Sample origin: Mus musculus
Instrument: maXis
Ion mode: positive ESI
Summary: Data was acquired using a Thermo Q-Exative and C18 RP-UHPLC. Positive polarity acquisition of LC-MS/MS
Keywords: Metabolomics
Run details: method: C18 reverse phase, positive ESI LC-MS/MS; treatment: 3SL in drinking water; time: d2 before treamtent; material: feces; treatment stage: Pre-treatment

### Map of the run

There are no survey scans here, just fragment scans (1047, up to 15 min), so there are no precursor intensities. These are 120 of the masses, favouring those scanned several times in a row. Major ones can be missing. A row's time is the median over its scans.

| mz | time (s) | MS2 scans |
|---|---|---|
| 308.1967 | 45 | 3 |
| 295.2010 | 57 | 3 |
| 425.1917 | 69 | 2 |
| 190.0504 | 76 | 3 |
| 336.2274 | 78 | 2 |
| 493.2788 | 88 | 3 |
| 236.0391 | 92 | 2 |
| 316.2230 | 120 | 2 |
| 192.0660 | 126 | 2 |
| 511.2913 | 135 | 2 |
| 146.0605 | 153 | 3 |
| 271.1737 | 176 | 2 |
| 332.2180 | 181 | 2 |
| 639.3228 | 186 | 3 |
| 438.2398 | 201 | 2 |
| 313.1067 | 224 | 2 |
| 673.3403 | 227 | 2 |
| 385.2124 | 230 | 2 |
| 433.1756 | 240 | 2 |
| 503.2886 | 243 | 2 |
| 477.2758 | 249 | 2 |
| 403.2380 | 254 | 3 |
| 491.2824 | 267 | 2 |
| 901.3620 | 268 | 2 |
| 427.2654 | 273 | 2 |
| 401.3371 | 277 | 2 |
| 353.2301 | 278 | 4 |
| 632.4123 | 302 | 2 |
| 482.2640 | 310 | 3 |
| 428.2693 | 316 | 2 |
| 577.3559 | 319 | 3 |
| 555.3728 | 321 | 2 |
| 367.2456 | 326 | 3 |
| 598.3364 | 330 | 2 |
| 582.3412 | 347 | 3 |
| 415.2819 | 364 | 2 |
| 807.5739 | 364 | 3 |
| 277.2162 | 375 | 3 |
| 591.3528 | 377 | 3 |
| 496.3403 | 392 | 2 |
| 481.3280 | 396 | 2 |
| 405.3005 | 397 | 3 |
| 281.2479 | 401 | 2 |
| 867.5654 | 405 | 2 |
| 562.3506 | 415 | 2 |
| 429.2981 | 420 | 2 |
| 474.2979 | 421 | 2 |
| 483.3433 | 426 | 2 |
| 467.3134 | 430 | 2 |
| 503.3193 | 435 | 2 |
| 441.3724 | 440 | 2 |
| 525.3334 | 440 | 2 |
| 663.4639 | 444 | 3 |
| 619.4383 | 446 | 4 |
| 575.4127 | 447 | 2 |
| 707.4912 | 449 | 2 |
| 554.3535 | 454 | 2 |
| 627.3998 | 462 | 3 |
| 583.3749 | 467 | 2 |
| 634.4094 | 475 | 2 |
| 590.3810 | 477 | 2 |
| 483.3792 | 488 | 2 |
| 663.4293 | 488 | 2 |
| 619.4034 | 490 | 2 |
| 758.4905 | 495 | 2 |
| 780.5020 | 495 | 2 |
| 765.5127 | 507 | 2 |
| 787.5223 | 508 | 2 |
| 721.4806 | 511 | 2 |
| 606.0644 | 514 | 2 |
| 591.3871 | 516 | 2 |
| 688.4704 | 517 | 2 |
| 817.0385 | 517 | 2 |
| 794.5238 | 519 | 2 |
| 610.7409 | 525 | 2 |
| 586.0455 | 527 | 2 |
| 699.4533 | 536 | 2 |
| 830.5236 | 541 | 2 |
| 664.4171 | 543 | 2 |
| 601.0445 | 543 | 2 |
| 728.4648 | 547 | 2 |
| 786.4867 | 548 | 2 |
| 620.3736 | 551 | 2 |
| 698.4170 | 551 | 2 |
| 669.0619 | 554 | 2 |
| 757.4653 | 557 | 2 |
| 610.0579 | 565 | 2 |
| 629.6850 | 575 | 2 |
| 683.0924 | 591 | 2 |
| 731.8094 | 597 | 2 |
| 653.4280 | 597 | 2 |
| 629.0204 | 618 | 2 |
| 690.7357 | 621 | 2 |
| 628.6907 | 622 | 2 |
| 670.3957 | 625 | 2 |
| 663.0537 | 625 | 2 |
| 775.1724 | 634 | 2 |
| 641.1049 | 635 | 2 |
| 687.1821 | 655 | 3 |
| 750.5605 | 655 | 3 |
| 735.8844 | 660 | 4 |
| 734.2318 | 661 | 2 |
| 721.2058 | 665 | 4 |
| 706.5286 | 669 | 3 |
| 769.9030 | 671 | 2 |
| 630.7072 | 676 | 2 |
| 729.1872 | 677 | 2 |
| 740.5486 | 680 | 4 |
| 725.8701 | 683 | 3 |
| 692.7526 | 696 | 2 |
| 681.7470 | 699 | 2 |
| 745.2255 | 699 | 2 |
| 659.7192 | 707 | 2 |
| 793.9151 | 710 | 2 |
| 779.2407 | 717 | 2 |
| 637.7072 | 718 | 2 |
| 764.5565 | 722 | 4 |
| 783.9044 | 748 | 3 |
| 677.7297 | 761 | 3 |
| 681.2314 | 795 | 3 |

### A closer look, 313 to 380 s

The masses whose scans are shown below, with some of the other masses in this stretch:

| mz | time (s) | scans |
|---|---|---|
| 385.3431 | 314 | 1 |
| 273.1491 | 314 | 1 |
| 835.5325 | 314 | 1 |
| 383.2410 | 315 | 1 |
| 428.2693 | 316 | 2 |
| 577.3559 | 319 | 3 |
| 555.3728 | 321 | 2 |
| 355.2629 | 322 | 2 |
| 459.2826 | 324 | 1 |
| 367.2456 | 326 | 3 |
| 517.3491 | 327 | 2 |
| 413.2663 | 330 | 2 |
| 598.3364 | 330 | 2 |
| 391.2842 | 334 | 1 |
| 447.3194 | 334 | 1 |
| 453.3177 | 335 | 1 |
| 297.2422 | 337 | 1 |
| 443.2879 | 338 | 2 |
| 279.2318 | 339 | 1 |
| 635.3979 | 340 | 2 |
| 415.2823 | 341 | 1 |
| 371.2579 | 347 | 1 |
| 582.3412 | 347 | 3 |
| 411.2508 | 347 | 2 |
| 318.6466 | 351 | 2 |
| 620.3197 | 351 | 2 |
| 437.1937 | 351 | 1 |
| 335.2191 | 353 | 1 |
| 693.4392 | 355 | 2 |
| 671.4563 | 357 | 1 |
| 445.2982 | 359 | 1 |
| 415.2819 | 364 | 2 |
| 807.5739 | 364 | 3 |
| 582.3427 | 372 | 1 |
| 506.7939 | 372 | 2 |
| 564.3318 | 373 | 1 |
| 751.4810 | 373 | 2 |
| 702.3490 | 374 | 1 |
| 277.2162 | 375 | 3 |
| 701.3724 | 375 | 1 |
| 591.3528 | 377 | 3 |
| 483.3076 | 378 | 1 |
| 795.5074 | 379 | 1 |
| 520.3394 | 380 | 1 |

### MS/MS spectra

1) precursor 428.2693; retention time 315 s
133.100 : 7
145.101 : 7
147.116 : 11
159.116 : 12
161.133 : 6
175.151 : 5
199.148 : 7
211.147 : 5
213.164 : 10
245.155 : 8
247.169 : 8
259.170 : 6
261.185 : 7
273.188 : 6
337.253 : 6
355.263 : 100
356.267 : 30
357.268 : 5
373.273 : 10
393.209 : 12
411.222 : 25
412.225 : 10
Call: Fragments with one fitting formula: 161.133 C12H17+, 159.116 C12H15+, 145.101 C11H13+.

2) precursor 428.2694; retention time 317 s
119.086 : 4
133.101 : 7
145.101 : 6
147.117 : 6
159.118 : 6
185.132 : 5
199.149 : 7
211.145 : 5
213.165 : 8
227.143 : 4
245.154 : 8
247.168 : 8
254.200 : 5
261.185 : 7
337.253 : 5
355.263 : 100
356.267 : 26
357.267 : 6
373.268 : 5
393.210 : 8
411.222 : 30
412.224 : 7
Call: Fragments with one fitting formula: 159.118 C12H15+, 147.117 C11H15+, 145.101 C11H13+, 133.101 C10H13+.

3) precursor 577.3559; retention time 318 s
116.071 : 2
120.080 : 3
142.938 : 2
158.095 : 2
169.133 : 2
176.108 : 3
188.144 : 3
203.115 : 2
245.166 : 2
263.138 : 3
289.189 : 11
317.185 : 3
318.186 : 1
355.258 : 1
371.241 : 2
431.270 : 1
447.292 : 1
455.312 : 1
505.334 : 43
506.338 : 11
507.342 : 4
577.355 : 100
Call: Ion formula probably C40H46N2Na+. Another ion of the same compound would help confirm this.

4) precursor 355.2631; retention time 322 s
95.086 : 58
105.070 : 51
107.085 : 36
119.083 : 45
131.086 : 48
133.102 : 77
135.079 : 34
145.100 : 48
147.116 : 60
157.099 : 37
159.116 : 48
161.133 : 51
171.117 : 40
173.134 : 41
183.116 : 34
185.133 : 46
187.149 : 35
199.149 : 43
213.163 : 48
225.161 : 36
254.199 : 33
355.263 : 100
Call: Ion formula C24H35O2+; adduct and structure open. Class: Steroids and steroid derivatives.
Peaks: 95.086 C7H11+; 105.070 C8H9+; 107.085 C8H11+; 131.086 C10H11+; 145.100 C11H13+; 147.116 C11H15+; 159.116 C12H15+; 161.133 C12H17+; 171.117 C13H15+; 183.116 C14H15+; 185.133 C14H17+; 187.149 C14H19+; 199.149 C15H19+; 213.163 C16H21+; 355.263 precursor

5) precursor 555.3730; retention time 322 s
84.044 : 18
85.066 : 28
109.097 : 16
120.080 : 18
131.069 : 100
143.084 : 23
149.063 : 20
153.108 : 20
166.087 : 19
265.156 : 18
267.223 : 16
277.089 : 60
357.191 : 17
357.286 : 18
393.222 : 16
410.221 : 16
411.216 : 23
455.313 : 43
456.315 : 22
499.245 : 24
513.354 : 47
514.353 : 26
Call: Fragments with one fitting formula: 120.080 C8H10N+, 84.044 C4H6NO+.

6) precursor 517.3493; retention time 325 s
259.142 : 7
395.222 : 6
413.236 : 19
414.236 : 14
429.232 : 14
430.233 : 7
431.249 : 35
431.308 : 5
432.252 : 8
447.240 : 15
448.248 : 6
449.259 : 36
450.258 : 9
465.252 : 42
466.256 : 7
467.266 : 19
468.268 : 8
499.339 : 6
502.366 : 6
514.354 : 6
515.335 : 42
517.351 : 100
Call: Losses from the precursor: H2O to 499.339.

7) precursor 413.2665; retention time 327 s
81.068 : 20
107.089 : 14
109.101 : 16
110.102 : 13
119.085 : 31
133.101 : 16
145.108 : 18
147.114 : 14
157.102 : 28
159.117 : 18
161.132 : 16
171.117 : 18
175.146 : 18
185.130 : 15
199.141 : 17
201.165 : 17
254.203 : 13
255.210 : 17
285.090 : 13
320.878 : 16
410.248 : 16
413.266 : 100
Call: Ion formula probably C24H38NaO4+. This scan alone may not settle the call.

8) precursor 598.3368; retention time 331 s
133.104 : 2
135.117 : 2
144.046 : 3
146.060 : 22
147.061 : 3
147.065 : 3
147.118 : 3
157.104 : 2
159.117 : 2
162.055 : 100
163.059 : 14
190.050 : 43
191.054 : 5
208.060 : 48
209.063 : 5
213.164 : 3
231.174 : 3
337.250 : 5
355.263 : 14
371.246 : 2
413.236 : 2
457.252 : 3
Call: Tentative formulas, best first: C31H52NO8S+, score 0.11.

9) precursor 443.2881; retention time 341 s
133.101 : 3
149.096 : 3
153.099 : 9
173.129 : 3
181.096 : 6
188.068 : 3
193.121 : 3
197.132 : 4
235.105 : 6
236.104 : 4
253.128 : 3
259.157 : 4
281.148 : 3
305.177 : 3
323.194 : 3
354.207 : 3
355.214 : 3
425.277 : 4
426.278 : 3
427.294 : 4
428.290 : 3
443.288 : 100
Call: Ion formula probably C24H40N2NaO4+. This scan alone may not settle the call.
Peaks: 133.101 C10H13+; 149.096 C10H13O+; 153.099 C6H14N2NaO+; 181.096 C9H13N2O2+; 188.068 C9H11NNaO2+; 197.132 C15H17+; 235.105 C10H16N2NaO3+; 259.157 C16H21NO2+•; 305.177 C18H25O4+; 323.194 C15H28N2NaO4+; 425.277 C24H38N2NaO3+ (loss of H2O); 443.288 precursor

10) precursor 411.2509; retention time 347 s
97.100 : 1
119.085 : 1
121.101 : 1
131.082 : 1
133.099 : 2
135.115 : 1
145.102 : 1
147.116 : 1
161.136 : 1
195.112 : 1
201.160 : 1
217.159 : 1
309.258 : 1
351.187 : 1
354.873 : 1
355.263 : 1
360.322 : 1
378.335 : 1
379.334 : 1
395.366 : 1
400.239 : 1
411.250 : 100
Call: Ion formula probably C24H36NaO4+.
Chance of each structure for C24H36O4 [M+Na]+: 7alpha-hydroxy-3-oxochol-4-en-24-oate, CC(CCC(=O)O)C1CCC2C3C(O)CC4=CC(=O)CCC4(C)C3CCC12C (20%); something else (80%)
Peaks: 119.085 C9H11+; 121.101 C9H13+; 145.102 C11H13+; 147.116 C11H15+; 217.159 C15H21O+; 309.258 C23H33+; 411.250 precursor

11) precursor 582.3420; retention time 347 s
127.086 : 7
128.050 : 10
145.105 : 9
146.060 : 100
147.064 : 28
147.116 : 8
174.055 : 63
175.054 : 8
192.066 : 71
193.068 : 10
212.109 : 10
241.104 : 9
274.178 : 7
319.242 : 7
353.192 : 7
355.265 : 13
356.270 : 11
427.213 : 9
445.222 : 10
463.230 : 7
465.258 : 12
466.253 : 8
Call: Ion C34H48NO7+, likely [M+H]+ of C34H47NO7; structure open. Class: Steroids and steroid derivatives. This scan alone may not settle the call.
Chance of each structure for C34H47NO7 [M+H]+: CC(CCC(=O)O)C1CCC2C3C(O)CC4CC(OC(=O)CC5C(=O)Nc6ccccc65)CCC4(C)C3CC(O)C12C (in silico) (15%); something else (85%)
Peaks: 128.050 C9H6N+; 146.060 C9H8NO+; 147.116 C11H15+; 174.055 C10H8NO2+; 192.066 C10H10NO3+; 319.242 C24H31+; 355.265 C24H35O2+; 356.270 C24H36O2+•; 427.213 C25H31O6+; 445.222 C25H33O7+

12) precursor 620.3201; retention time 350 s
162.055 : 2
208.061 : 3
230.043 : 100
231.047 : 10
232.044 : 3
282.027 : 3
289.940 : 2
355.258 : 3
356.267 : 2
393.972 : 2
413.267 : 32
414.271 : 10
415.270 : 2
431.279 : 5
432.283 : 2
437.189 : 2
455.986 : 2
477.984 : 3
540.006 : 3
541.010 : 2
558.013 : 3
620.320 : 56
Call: Tentative formulas, best first: C34H47NNaO8+, score 0.08.

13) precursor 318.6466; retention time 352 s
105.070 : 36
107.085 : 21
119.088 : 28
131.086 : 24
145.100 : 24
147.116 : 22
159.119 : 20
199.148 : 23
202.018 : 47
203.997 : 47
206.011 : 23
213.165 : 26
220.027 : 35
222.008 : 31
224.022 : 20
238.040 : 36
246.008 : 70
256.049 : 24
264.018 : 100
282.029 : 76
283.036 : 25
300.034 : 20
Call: Fragments with one fitting formula: 107.085 C8H11+, 105.070 C8H9+.

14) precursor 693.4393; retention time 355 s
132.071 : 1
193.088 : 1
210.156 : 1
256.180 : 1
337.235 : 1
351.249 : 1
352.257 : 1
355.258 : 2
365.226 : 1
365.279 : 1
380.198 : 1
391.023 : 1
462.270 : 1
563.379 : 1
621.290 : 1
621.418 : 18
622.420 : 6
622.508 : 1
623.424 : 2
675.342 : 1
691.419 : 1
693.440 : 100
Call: Ion formula probably C33H66NaO13+. Another ion of the same compound would help confirm this.
Peaks: 351.249 C19H36NaO4+; 693.440 precursor

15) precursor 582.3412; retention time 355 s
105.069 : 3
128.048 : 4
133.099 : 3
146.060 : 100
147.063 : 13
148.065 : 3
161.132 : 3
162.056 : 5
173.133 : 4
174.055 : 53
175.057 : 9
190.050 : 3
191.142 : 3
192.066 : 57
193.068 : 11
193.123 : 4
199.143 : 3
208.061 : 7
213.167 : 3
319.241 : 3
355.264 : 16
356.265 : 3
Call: Ion formula probably C34H48NO7+. This scan alone may not settle the call.
Peaks: 146.060 C9H8NO+; 162.056 C9H8NO2+; 174.055 C10H8NO2+; 192.066 C10H10NO3+; 193.123 C12H17O2+; 208.061 C10H10NO4+; 355.264 C24H35O2+

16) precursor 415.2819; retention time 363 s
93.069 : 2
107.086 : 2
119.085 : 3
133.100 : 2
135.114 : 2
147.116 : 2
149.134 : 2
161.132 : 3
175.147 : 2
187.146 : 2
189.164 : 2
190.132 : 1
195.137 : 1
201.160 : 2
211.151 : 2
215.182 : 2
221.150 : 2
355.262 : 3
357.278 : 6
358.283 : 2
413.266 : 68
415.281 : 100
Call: Ion formula C24H40NaO4+; adduct and structure open.

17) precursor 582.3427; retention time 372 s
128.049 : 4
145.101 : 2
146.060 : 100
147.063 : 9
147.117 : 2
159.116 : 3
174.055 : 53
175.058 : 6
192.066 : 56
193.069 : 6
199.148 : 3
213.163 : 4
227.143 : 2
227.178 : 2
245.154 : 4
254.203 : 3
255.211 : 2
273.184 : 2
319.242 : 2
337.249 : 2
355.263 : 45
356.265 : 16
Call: Ion C34H48NO7+, likely [M+H]+ of C34H47NO7; structure open. Class: Steroids and steroid derivatives. This scan alone may not settle the call.
Chance of each structure for C34H47NO7 [M+H]+: CC(CCC(=O)O)C1CCC2C3C(O)CC4CC(OC(=O)CC5C(=O)Nc6ccccc65)CCC4(C)C3CC(O)C12C (in silico) (15%); something else (85%)
Peaks: 146.060 C9H8NO+; 174.055 C10H8NO2+; 192.066 C10H10NO3+; 245.154 C16H21O2+; 355.263 C24H35O2+

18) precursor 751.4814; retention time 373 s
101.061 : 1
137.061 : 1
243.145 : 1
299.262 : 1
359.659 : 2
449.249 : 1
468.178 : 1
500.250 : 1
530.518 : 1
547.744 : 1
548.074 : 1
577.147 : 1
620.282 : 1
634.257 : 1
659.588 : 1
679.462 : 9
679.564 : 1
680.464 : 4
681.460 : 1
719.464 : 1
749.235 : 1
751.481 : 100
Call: Ion formula probably C36H72NaO14+. Another ion of the same compound would help confirm this.

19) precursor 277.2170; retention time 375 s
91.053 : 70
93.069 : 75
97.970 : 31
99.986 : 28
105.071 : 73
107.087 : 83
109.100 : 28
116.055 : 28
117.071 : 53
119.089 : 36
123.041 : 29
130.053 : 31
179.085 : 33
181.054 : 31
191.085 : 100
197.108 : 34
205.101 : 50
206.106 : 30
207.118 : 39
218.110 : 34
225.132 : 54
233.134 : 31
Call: Ion formula probably C18H29O2+. Much of the strong signal is not assigned to this ion.

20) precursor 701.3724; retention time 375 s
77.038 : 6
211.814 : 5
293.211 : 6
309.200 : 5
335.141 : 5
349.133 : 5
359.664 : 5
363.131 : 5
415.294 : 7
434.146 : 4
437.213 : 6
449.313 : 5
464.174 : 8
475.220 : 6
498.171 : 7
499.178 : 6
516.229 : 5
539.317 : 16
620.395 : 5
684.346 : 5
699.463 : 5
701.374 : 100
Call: Losses from the precursor: NH3 to 684.346, C6H10O5 to 539.317.

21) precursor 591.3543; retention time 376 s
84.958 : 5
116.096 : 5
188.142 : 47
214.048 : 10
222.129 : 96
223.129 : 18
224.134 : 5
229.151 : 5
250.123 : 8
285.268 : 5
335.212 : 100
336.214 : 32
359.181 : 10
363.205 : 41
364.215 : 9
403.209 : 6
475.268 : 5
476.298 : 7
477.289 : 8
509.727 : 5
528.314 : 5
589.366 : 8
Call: Ion formula probably C34H47N4O5+.
Peaks: 188.142 C13H18N+; 222.129 C16H16N+; 250.123 C17H16NO+; 335.212 C22H27N2O+; 475.268 C28H35N4O3+

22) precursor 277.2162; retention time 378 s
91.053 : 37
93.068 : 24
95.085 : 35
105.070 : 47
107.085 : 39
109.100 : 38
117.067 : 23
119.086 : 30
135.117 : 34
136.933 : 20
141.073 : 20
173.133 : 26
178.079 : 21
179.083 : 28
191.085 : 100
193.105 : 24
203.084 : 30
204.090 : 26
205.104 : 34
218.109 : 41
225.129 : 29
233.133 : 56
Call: Ion formula probably C18H29O2+. Much of the strong signal is not assigned to this ion.

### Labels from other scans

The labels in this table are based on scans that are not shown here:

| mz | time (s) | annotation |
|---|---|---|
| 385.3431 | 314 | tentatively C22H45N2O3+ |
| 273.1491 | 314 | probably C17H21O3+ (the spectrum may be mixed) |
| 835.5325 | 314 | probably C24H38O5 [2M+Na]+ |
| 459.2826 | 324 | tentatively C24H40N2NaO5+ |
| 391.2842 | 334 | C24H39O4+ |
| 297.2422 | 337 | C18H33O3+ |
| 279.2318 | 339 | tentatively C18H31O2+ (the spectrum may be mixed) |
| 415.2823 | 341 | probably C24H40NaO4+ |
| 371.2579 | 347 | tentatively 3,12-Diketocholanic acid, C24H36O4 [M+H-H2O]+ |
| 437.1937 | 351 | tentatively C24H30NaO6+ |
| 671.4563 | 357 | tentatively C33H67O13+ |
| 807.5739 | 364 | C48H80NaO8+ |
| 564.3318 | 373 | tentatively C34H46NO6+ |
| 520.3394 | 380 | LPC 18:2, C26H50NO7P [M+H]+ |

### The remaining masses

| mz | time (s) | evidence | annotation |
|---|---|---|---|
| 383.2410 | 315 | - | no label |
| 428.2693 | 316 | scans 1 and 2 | no label |
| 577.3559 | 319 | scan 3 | tentatively C40H46N2Na+ |
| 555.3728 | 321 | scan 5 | no label |
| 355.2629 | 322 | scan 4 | C24H35O2+ |
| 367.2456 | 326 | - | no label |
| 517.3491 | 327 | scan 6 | no label |
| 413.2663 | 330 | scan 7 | tentatively C24H38NaO4+ |
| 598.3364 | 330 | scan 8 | no label |
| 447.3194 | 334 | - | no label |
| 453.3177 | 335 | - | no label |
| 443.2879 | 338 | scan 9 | tentatively C24H40N2NaO4+ |
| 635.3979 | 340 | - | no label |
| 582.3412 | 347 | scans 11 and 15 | probably C34H47NO7 [M+H]+ |
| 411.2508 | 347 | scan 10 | tentatively C24H36NaO4+ |
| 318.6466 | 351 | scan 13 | no label |
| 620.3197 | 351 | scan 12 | no label |
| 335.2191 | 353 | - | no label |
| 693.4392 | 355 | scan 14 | tentatively C33H66NaO13+ |
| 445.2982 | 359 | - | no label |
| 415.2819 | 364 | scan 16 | probably C24H40NaO4+ |
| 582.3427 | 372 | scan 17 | probably C34H47NO7 [M+H]+ |
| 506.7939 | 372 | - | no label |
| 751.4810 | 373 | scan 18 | tentatively C36H72NaO14+ |
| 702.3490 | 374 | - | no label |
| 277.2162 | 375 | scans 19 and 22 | tentatively C18H29O2+ (the spectrum may be mixed) |
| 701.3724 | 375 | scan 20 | no label |
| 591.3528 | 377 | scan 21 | tentatively C34H47N4O5+ |
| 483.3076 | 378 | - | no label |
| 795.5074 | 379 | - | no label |